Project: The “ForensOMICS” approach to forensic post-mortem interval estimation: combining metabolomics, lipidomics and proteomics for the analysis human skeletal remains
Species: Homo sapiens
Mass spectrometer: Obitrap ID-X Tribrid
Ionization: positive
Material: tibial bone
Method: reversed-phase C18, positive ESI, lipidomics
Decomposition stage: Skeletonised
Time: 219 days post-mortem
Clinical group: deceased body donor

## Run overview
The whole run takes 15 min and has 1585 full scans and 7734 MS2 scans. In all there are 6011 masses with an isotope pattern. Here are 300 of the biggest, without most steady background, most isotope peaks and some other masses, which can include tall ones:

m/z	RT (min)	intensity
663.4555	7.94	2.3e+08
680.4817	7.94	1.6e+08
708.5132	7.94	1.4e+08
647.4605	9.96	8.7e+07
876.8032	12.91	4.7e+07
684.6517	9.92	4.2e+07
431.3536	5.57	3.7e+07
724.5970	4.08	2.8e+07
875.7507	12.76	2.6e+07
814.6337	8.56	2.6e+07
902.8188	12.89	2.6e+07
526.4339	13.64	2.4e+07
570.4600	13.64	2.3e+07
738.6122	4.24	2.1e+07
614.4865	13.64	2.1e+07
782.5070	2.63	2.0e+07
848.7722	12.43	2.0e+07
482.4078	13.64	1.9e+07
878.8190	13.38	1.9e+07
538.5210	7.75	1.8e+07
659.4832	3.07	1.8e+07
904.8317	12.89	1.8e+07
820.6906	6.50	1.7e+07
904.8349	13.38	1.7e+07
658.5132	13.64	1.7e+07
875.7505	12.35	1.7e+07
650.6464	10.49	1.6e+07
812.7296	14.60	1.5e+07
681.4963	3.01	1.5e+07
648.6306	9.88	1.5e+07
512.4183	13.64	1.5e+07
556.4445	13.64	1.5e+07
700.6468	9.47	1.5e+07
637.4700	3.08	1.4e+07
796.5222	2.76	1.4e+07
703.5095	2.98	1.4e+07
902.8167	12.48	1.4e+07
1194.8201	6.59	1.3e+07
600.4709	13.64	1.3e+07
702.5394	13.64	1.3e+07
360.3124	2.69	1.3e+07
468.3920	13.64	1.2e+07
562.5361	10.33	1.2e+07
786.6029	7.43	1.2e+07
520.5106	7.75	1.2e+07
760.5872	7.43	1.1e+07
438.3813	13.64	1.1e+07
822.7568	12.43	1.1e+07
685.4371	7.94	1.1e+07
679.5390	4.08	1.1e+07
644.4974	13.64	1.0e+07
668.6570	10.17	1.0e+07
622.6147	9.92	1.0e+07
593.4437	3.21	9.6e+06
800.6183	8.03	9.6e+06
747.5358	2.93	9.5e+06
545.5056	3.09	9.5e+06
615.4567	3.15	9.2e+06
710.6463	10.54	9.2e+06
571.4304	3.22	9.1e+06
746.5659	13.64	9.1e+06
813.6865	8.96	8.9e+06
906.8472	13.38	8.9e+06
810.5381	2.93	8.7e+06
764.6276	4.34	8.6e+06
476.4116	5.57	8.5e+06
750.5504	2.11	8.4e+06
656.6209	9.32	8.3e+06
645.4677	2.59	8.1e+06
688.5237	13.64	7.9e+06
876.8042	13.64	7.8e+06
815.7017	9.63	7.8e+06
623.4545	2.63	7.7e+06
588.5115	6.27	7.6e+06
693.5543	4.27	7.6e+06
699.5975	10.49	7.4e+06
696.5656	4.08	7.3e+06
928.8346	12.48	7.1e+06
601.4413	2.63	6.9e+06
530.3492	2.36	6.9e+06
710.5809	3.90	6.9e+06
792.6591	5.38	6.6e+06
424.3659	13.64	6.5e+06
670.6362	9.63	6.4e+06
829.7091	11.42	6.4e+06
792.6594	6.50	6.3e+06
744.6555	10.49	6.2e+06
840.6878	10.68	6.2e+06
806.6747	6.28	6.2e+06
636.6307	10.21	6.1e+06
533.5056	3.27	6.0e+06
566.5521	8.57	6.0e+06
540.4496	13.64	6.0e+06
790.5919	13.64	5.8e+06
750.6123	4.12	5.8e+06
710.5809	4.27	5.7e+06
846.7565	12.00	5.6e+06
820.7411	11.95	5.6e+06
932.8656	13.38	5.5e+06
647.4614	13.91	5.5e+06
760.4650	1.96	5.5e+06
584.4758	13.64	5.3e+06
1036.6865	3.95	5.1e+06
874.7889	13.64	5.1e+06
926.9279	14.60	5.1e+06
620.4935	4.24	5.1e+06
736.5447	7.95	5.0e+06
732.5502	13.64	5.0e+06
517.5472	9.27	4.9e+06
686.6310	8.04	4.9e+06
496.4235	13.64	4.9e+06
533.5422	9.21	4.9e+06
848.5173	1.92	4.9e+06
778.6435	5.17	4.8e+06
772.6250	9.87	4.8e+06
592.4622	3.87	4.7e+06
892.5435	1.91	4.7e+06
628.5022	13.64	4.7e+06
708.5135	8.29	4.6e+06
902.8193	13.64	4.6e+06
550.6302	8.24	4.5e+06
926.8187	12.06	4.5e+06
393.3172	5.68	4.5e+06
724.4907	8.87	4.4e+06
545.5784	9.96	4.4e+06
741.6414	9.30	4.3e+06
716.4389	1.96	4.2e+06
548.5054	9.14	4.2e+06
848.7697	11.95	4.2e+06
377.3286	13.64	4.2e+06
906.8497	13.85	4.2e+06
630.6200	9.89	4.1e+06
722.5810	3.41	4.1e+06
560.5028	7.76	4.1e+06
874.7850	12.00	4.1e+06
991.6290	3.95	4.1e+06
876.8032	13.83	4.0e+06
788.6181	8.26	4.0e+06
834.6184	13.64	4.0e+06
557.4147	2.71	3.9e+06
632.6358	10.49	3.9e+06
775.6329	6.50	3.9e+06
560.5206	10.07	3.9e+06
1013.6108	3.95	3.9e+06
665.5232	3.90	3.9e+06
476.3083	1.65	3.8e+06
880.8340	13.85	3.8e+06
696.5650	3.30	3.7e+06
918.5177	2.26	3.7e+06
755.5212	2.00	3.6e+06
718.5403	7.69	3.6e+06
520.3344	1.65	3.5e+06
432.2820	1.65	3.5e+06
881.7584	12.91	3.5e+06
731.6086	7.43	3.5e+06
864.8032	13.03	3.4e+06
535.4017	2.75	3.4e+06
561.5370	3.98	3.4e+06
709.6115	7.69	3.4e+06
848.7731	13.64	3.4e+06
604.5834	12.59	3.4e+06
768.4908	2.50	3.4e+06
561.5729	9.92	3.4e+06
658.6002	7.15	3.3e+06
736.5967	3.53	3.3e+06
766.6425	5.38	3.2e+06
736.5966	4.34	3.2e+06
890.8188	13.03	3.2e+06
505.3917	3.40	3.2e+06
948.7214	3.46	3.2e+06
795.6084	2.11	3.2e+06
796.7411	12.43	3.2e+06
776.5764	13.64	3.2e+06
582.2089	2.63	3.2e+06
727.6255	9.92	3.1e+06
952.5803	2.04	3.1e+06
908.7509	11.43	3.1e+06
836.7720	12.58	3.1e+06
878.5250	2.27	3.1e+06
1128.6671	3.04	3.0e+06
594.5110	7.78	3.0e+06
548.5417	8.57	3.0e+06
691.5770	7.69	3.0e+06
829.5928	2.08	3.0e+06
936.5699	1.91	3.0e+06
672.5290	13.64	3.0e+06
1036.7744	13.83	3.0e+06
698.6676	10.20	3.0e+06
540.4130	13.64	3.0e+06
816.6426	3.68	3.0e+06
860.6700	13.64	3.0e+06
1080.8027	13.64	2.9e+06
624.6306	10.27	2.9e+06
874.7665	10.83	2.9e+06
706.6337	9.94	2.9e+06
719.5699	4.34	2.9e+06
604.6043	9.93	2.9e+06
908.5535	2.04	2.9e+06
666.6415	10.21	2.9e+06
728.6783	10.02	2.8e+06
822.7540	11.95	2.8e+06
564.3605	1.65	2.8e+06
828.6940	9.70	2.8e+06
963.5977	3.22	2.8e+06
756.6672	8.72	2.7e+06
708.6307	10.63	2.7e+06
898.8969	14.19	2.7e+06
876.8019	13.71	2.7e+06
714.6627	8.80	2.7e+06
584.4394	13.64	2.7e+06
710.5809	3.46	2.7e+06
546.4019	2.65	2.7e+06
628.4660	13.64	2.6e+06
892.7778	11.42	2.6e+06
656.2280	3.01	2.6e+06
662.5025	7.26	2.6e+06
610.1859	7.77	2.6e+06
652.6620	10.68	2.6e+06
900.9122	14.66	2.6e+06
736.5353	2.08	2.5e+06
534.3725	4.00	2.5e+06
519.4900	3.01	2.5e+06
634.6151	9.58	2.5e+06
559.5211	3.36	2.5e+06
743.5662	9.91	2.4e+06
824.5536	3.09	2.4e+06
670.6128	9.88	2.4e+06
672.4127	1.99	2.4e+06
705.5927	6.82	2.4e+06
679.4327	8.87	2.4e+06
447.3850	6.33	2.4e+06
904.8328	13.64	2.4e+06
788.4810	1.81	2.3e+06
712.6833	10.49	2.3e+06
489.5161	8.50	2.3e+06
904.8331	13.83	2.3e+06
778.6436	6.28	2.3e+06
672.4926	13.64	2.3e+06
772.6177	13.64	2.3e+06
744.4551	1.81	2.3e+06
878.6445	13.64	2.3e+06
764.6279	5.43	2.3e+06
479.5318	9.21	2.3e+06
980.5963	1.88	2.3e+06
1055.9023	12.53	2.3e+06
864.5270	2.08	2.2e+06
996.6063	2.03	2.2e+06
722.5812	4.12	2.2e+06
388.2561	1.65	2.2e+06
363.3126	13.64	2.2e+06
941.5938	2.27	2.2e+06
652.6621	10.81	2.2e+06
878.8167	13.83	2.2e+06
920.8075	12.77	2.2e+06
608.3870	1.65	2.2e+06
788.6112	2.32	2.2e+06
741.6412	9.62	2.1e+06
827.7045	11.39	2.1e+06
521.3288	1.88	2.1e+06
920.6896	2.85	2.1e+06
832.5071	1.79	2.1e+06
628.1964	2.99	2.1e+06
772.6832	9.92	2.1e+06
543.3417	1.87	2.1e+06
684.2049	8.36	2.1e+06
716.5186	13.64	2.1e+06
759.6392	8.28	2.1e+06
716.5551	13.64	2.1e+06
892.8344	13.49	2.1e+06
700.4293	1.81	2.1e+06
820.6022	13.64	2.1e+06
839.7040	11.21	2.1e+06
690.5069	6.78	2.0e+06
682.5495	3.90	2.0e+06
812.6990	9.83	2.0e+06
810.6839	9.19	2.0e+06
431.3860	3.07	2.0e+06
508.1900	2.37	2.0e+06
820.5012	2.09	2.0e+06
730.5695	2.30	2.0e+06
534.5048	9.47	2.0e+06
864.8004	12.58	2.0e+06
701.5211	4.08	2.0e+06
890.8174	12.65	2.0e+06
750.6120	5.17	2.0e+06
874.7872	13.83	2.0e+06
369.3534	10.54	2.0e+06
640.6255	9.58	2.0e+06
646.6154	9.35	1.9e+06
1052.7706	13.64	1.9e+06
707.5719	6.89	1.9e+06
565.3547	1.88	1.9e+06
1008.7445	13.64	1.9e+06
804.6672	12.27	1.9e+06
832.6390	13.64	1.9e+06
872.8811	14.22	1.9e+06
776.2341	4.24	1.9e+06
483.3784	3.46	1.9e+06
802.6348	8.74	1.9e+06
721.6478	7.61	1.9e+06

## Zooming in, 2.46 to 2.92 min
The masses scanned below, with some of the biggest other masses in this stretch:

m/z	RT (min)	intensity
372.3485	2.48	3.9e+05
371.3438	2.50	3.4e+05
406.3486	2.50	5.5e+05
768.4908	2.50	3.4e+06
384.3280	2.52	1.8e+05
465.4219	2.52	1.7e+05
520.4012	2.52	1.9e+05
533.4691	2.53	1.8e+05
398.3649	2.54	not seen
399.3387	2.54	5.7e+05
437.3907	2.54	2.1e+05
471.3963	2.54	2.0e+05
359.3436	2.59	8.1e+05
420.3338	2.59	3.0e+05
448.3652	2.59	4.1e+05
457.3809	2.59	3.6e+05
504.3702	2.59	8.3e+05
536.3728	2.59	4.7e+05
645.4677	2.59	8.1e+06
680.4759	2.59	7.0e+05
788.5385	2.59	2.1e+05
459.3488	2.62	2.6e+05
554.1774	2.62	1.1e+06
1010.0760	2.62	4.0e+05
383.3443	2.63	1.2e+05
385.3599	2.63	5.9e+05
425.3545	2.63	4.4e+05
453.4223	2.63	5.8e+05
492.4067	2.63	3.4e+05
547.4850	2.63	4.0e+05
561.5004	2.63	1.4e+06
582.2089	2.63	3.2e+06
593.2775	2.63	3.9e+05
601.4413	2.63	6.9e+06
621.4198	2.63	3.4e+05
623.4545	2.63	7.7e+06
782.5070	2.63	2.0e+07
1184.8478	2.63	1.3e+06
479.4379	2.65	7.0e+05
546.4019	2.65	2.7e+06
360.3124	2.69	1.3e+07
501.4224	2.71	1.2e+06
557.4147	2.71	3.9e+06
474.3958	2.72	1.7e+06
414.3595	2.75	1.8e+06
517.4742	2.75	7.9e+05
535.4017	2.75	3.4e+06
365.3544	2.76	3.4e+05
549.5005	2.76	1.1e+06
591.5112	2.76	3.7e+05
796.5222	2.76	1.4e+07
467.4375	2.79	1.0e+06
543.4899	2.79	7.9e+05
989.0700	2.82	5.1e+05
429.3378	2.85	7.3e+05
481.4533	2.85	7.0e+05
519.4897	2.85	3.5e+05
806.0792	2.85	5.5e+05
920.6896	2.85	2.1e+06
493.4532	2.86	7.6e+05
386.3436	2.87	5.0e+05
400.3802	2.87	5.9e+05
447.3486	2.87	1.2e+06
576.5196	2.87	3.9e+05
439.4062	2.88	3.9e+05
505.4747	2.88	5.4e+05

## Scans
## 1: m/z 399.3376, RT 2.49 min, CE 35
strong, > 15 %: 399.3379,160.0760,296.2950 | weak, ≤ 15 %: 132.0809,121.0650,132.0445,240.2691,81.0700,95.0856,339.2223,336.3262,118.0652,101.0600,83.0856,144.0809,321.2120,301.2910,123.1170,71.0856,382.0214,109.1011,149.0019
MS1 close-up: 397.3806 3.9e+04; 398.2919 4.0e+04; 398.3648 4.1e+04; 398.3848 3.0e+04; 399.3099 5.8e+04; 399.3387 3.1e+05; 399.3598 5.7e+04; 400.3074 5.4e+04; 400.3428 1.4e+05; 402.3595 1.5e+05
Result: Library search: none. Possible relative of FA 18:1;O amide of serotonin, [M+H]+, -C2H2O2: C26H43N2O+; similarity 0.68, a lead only. Candidate ion formulas, none certain: C26H43N2O+ 0.73. The first would be C26H42N2O as [M+H]+. Under C26H43N2O+: assigned product ions: 296.2950 C19H38NO+, 240.2691 C16H34N+, 160.0760 C10H10NO+, 132.0809 C9H10N+, 132.0445 C8H6NO+, 121.0650 C8H9O+, 95.0856 C7H11+, 81.0700 C6H9+.

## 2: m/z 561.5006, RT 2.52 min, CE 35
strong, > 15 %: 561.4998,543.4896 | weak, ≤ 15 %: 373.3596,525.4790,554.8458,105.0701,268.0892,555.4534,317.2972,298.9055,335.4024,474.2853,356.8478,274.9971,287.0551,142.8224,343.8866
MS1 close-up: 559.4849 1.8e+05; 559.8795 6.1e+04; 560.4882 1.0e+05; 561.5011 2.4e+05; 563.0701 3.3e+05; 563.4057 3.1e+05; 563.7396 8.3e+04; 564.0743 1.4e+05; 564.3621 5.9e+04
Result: Ion formula probably C35H65N2O3+.
Assigned peaks: 525.4790: C35H61N2O+ loss of 2 H2O; 543.4896: C35H63N2O2+ loss of H2O; 561.4998: C35H65N2O3+ precursor
Ranked candidates for C35H64N2O3 [M+H]+: CCCCCCCCCCCCC(O)C1CCC(C(O)CCCCCCCCCCCCCc2ncccn2)O1 (in silico) (0.10); CCCCCCCCCCCCCC(O)C1CCC(C(O)CCCCCCCCCCCCc2ncccn2)O1 (in silico) (0.03); not listed (0.87)

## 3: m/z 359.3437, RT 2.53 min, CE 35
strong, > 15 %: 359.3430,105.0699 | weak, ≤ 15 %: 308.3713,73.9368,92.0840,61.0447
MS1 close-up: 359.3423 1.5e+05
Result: Ion formula probably C24H43N2+. A better scan would help confirm this.
Assigned peaks: 105.0699: C8H9+; 359.3430: C24H43N2+ precursor
Ranked candidates for C24H42N2 [M+H]+: 1-[(4-methylphenyl)methyl]-4-(10-methylundecyl)piperazine, Cc1ccc(CN2CCN(CCCCCCCCCC(C)C)CC2)cc1 (0.18); Feclemine, CCN(CC)CC(CN(CC)CC)C(c1ccccc1)C1CCCCC1 (0.03); not listed (0.79)

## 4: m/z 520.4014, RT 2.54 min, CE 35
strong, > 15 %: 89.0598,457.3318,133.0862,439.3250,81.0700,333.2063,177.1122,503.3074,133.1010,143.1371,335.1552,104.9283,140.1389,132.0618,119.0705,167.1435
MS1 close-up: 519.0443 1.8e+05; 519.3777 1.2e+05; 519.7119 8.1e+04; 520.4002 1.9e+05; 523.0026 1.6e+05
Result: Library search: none. Formula: undetermined. Fragments with one fitting formula: 167.1435 C11H19O+, 119.0705 C5H11O3+, 89.0598 C4H9O2+, 81.0700 C6H9+.

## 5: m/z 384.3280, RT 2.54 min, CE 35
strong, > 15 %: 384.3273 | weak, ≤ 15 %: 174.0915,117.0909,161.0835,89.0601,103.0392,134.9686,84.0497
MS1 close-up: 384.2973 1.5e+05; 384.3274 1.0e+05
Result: Ion formula probably C26H42NO+. A better scan would help confirm this. The spectrum may be mixed.

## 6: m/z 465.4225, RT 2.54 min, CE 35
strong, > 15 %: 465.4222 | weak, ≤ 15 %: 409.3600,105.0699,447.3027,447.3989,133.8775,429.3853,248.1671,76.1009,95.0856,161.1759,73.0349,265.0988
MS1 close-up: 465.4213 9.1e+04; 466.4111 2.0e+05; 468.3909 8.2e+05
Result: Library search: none. Formula: undetermined. Neutral losses: C4H8 to 409.3600. Fragments with one fitting formula: 161.1759 C7H21N4+, 105.0699 C8H9+, 95.0856 C7H11+.

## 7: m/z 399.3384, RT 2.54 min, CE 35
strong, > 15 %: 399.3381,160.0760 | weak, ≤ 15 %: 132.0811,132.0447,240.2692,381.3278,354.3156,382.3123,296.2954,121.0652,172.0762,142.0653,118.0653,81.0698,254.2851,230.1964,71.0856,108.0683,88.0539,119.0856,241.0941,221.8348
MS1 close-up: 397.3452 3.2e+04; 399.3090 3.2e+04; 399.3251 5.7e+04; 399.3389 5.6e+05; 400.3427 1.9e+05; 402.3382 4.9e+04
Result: Formula only (level 4): C26H42N2O, [M+H]+.
Assigned peaks: 121.0652: C8H9O+; 132.0447: C8H6NO+; 132.0811: C9H10N+; 160.0760: C10H10NO+; 240.2692: C16H34N+ loss of C10H9NO; 296.2954: C19H38NO+ loss of C7H5N; 354.3156: C25H40N+ loss of CH3NO; 381.3278: C26H41N2+ loss of H2O; 399.3381: C26H43N2O+ precursor

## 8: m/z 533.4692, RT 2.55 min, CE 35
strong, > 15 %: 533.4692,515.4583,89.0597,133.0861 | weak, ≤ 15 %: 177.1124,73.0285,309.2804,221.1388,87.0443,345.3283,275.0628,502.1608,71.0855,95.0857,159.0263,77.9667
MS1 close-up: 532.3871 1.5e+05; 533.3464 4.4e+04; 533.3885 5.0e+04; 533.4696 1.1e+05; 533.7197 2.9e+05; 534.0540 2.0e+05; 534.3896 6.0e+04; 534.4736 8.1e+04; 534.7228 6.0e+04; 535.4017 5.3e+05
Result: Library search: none. Formula: undetermined. Neutral losses: H2O to 515.4583. Fragments with one fitting formula: 95.0857 C7H11+, 89.0597 C4H9O2+, 87.0443 C4H7O2+, 73.0285 C3H5O2+, 71.0855 C5H11+. The spectrum may be mixed.

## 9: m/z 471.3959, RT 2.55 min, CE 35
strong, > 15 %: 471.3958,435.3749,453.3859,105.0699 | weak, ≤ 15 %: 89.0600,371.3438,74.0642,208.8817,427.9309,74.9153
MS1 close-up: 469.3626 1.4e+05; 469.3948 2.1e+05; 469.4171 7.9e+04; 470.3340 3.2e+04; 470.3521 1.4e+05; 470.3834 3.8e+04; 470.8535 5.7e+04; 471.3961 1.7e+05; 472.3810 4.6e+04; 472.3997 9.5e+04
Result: Level 4: C30H50N2O2 | [M+H]+.
Assigned peaks: 105.0699: C8H9+; 371.3438: C25H43N2+ loss of C5H8O2; 435.3749: C30H47N2+ loss of 2 H2O; 453.3859: C30H49N2O+ loss of H2O; 471.3958: C30H51N2O2+ precursor

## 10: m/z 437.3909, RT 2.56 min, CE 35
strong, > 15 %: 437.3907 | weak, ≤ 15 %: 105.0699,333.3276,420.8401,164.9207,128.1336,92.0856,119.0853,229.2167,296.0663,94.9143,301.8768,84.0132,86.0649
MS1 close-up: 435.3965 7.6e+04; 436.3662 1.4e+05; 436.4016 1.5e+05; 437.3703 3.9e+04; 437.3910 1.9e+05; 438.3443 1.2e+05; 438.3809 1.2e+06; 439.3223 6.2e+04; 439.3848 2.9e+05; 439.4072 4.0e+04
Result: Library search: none. Formula: undetermined. Fragments with one fitting formula: 119.0853 C9H11+, 105.0699 C8H9+.

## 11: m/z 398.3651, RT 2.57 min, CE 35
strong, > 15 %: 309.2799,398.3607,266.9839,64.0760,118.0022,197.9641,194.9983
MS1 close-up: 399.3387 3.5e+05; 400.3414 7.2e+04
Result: Ion formula probably C24H48NO3+. A better scan would help confirm this.

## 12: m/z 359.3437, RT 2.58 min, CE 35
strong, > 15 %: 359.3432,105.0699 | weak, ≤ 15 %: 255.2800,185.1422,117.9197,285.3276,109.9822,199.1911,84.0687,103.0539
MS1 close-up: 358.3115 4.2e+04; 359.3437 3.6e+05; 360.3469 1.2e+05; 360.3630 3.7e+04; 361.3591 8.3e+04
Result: Ion formula probably C24H43N2+. A better scan would help confirm this.
Assigned peaks: 105.0699: C8H9+; 255.2800: C16H35N2+ loss of C8H8; 359.3432: C24H43N2+ precursor
Ranked candidates for C24H42N2 [M+H]+: 1-[(4-methylphenyl)methyl]-4-(10-methylundecyl)piperazine, Cc1ccc(CN2CCN(CCCCCCCCCC(C)C)CC2)cc1 (0.18); Feclemine, CCN(CC)CC(CN(CC)CC)C(c1ccccc1)C1CCCCC1 (0.03); not listed (0.79)

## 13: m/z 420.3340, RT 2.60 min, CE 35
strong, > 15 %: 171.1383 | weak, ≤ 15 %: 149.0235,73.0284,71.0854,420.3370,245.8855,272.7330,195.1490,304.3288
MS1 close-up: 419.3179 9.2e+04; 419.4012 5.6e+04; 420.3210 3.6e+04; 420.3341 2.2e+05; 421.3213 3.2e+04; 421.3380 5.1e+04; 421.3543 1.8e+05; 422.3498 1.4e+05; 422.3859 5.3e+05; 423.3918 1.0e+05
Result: Tentatively Triethylene glycol bis(2-ethylhexanoate), CCCCC(CC)C(=O)OCCOCCOCCOC(=O)C(CC)CCCC (C22H42O6, [M+NH4]+).
Assigned peaks: 171.1383: C10H19O2+; 420.3370: C22H46NO6+ precursor
Ranked candidates for C22H42O6 [M+NH4]+: Triethylene glycol bis(2-ethylhexanoate), CCCCC(CC)C(=O)OCCOCCOCCOC(=O)C(CC)CCCC (0.60); not listed (0.40)

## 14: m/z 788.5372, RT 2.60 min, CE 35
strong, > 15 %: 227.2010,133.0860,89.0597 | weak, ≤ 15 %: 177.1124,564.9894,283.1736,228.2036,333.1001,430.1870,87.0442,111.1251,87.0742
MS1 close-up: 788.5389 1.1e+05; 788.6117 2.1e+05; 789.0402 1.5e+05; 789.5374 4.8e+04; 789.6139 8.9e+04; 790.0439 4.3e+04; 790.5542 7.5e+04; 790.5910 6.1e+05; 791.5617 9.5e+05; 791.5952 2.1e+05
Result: Ion formula C38H78NO15+; adduct and structure open.
Assigned peaks: 87.0442: C4H7O2+; 89.0597: C4H9O2+; 177.1124: C8H17O4+; 227.2010: C14H27O2+
Ranked candidates for C38H74O15 [M+NH4]+: CCCCCCCCCCCC(=O)OCCOCCOCCOCCOCCOCCOCCOCCOCCOCCOCCOCCOC(C)=O (0.13); CCCCCCCCCCCC(=O)OCCOCCOCCOCCOCCOCCOCCOCCOCCOCCOCCOCCC(=O)OC (0.06); not listed (0.81)

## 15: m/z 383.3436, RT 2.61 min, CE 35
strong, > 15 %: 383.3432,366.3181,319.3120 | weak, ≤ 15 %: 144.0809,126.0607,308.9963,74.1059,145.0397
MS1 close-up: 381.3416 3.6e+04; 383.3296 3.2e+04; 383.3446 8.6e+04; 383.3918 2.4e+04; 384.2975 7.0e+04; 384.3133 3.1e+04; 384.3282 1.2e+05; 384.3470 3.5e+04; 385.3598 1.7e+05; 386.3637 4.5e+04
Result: Ion formula probably C26H43N2+. A better scan would help confirm this.

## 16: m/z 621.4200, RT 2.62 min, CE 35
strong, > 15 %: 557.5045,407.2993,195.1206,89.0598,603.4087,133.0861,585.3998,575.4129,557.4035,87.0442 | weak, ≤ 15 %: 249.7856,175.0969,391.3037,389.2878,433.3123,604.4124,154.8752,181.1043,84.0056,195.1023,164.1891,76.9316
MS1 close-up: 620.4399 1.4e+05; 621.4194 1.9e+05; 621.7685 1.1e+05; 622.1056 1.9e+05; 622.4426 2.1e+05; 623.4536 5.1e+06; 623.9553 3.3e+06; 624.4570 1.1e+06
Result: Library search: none. Formula: undetermined. Neutral losses: H2O to 603.4087, CH2O2 to 575.4129, CH2O2 + H2O to 557.4035. Fragments with one fitting formula: 89.0598 C4H9O2+, 87.0442 C4H7O2+.

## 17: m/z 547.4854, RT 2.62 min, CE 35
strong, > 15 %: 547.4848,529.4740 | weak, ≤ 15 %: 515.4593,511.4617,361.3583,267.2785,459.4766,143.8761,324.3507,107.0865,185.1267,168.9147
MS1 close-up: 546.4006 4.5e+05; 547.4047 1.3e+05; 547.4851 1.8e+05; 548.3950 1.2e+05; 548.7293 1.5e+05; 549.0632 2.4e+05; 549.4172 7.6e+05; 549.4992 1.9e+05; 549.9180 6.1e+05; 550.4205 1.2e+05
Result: Ion formula probably C34H63N2O3+.
Assigned peaks: 107.0865: C8H11+; 361.3583: C24H45N2+ loss of C10H18O3; 511.4617: C34H59N2O+ loss of 2 H2O; 515.4593: C33H59N2O2+ loss of CH4O; 529.4740: C34H61N2O2+ loss of H2O; 547.4848: C34H63N2O3+ precursor
Ranked candidates for C34H62N2O3 [M+H]+: CCCCCCCCCCCCC(O)C1CCC(C(O)CCCCCCCCCCCCc2ncccn2)O1 (0.37); CCCCCCCCCCCCC(O)C1CCC(C(O)CCCCCCCCCCCCc2cncnc2)O1 (0.06); not listed (0.57)

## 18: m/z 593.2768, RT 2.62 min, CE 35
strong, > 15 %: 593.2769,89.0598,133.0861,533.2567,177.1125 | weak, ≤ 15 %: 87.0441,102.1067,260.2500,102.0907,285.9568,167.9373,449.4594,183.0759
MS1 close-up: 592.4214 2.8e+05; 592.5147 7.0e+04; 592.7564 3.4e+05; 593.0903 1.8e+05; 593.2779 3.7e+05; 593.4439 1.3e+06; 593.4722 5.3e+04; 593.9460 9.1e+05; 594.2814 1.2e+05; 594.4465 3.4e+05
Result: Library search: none. Formula: undetermined. Fragments with one fitting formula: 89.0598 C4H9O2+, 87.0441 C4H7O2+. The spectrum may be mixed.

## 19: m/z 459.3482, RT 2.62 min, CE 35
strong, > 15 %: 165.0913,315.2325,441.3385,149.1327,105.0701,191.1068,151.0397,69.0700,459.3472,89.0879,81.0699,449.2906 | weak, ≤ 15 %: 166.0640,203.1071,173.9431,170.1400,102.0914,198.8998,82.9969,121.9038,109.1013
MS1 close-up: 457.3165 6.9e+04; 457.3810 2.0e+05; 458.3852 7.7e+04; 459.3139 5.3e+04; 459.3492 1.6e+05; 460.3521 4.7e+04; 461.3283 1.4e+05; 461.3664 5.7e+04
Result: Ion formula probably C29H47O4+.
Assigned peaks: 69.0700: C5H9+; 81.0699: C6H9+; 105.0701: C8H9+; 109.1013: C8H13+; 149.1327: C11H17+; 151.0397: C8H7O3+; 165.0913: C10H13O2+; 191.1068: C12H15O2+; 203.1071: C13H15O2+; 315.2325: C21H31O2+ loss of C8H16O2; 459.3472: C29H47O4+ precursor

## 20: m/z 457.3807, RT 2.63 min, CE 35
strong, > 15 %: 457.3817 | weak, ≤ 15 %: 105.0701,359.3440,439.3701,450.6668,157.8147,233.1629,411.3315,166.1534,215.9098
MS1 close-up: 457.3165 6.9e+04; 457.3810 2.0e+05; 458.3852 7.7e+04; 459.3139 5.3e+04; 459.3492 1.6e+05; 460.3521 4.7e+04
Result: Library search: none. Formula: undetermined. Neutral losses: H2O to 439.3701. Fragments with one fitting formula: 105.0701 C8H9+.

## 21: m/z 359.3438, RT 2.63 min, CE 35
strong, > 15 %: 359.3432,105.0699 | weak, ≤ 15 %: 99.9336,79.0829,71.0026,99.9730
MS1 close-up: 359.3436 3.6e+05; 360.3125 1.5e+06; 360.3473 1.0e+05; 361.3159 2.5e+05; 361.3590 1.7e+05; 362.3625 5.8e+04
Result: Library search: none. Candidate ion formulas, none certain: C24H43N2+ 0.14. Fragments with one fitting formula: 105.0699 C8H9+.

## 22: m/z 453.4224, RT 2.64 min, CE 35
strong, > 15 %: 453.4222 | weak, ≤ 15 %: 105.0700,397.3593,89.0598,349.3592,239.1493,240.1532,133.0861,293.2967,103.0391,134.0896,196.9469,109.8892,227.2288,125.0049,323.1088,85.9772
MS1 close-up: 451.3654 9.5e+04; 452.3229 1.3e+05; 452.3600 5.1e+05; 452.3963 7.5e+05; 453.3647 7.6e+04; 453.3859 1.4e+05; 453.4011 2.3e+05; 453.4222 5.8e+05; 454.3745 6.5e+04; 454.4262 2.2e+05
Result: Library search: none. Formula: undetermined. Neutral losses: C4H8 to 397.3593. Fragments with one fitting formula: 105.0700 C8H9+, 103.0391 C4H7O3+, 89.0598 C4H9O2+.

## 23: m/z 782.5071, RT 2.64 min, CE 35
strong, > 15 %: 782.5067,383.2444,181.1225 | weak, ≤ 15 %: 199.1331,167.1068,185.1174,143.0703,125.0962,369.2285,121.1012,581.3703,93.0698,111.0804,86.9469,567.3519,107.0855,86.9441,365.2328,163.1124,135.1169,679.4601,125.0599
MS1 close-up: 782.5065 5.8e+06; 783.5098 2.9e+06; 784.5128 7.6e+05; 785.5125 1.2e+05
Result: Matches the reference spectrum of Dinactin. Formula C42H68O12, ion [M+NH4]+, structure CCC1CC2CCC(O2)C(C)C(=O)OC(C)CC2CCC(O2)C(C)C(=O)OC(CC)CC2CCC(O2)C(C)C(=O)OC(C)CC2CCC(O2)C(C)C(=O)O1. Belongs to Phenylpropanoids and polyketides / Macrolides and analogues.
Assigned peaks: 93.0698: C7H9+; 111.0804: C7H11O+; 121.1012: C9H13+; 125.0962: C8H13O+; 143.0703: C7H11O3+; 163.1124: C11H15O+; 167.1068: C10H15O2+; 181.1225: C11H17O2+; 185.1174: C10H17O3+; 199.1331: C11H19O3+; 365.2328: C21H33O5+; 369.2285: C20H33O6+; 383.2444: C21H35O6+; 782.5067: C42H72NO12+ precursor

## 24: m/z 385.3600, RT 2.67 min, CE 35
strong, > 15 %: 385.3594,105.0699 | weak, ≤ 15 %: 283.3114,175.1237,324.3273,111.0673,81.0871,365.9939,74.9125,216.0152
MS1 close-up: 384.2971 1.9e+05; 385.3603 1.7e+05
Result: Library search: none. Candidate ion formulas, none certain: C26H45N2+ 0.13. Fragments with one fitting formula: 105.0699 C8H9+.

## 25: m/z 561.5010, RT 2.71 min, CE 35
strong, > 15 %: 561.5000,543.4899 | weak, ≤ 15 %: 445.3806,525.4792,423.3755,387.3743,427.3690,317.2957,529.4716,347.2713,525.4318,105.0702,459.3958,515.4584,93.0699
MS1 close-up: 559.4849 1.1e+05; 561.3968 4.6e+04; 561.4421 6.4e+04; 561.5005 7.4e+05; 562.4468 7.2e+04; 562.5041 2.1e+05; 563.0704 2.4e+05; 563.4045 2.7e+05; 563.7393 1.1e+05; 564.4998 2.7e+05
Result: C35H65N2O3+; most likely C35H64N2O3 as [M+H]+. No structure assigned.
Assigned peaks: 445.3806: C28H49N2O2+ loss of C7H16O; 525.4792: C35H61N2O+ loss of 2 H2O; 543.4899: C35H63N2O2+ loss of H2O; 561.5000: C35H65N2O3+ precursor
Ranked candidates for C35H64N2O3 [M+H]+: CCCCCCCCCCCCC(O)C1CCC(C(O)CCCCCCCCCCCCCc2ncccn2)O1 (in silico) (0.10); CCCCCCCCCCCCCC(O)C1CCC(C(O)CCCCCCCCCCCCc2ncccn2)O1 (in silico) (0.03); not listed (0.87)

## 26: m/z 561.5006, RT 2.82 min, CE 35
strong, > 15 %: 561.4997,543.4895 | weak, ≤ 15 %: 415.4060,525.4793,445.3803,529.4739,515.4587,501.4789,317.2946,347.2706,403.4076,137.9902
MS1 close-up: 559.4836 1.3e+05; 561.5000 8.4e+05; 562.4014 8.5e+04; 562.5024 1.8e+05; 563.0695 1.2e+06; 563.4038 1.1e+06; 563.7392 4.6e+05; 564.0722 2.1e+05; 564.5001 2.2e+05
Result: C35H65N2O3+; most likely C35H64N2O3 as [M+H]+. No structure assigned.
Assigned peaks: 415.4060: C28H51N2+ loss of C7H14O3; 445.3803: C28H49N2O2+ loss of C7H16O; 525.4793: C35H61N2O+ loss of 2 H2O; 529.4739: C34H61N2O2+ loss of CH4O; 543.4895: C35H63N2O2+ loss of H2O; 561.4997: C35H65N2O3+ precursor
Ranked candidates for C35H64N2O3 [M+H]+: CCCCCCCCCCCCC(O)C1CCC(C(O)CCCCCCCCCCCCCc2ncccn2)O1 (in silico) (0.10); CCCCCCCCCCCCCC(O)C1CCC(C(O)CCCCCCCCCCCCc2ncccn2)O1 (in silico) (0.03); not listed (0.87)

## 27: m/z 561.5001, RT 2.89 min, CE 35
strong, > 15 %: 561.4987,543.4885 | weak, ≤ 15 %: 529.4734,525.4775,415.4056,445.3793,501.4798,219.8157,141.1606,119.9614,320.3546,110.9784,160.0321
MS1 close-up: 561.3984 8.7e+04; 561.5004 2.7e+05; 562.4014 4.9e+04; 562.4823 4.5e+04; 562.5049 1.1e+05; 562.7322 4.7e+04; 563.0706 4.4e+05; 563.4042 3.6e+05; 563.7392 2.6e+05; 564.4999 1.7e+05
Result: C35H65N2O3+; most likely C35H64N2O3 as [M+H]+. No structure assigned.
Assigned peaks: 415.4056: C28H51N2+ loss of C7H14O3; 445.3793: C28H49N2O2+ loss of C7H16O; 525.4775: C35H61N2O+ loss of 2 H2O; 529.4734: C34H61N2O2+ loss of CH4O; 543.4885: C35H63N2O2+ loss of H2O; 561.4987: C35H65N2O3+ precursor
Ranked candidates for C35H64N2O3 [M+H]+: CCCCCCCCCCCCC(O)C1CCC(C(O)CCCCCCCCCCCCCc2ncccn2)O1 (in silico) (0.10); CCCCCCCCCCCCCC(O)C1CCC(C(O)CCCCCCCCCCCCc2ncccn2)O1 (in silico) (0.03); not listed (0.87)

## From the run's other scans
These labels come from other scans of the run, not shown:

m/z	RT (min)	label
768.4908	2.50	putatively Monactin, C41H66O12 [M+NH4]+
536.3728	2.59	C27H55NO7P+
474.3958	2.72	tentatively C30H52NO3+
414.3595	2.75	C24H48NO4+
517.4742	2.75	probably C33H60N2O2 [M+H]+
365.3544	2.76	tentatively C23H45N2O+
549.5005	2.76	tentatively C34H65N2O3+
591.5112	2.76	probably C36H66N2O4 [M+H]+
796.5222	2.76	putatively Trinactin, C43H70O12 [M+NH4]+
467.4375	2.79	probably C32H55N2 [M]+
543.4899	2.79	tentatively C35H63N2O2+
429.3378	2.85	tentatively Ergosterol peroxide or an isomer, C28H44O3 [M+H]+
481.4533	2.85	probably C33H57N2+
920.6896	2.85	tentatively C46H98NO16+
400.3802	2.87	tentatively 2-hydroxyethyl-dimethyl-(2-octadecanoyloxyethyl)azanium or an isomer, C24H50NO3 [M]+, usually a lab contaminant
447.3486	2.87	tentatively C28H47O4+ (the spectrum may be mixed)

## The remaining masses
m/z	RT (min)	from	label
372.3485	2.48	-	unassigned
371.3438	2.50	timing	probably an in-source fragment of the molecule that gives 471.3963 (C30H50N2O2)
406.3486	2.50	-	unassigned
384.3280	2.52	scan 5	tentatively C26H42NO+ (the spectrum may be mixed)
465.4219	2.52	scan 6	unassigned
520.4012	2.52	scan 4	unassigned
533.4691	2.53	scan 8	unassigned
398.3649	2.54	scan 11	tentatively C24H48NO3+ (not in the survey scan, so doubtful)
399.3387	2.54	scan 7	probably C26H42N2O [M+H]+
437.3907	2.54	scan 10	unassigned
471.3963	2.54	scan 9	probably C30H50N2O2 [M+H]+
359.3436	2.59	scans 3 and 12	tentatively C24H43N2+
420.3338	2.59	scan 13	tentatively Triethylene glycol bis(2-ethylhexanoate), C22H42O6 [M+NH4]+, usually a lab contaminant
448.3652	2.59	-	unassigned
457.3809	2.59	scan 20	unassigned
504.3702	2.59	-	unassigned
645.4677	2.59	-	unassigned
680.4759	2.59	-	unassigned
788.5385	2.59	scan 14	C38H78NO15+
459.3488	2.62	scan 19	tentatively C29H47O4+
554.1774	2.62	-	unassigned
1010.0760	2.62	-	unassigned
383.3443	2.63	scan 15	tentatively C26H43N2+
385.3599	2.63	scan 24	unassigned
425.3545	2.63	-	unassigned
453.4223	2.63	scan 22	unassigned
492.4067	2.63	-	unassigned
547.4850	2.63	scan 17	tentatively C34H63N2O3+
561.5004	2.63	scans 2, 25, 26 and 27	probably C35H64N2O3 [M+H]+
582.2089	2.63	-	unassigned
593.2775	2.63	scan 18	unassigned
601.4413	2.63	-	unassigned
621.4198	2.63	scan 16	unassigned
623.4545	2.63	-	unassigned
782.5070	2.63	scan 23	putatively Dinactin, C42H68O12 [M+NH4]+
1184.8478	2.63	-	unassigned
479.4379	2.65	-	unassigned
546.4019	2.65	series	likely a PEG-type polymer or detergent, in a series with steps of C2H4O
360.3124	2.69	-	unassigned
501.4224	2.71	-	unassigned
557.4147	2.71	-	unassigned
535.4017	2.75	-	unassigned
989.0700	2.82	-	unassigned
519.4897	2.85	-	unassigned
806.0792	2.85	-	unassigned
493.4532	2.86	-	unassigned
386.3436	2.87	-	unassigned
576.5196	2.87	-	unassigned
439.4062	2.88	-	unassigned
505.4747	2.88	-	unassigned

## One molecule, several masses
- At 2.54 min, 2 masses probably come from one molecule, C30H50N2O2: 471.3963 [M+H]+ and 371.3438 fragment.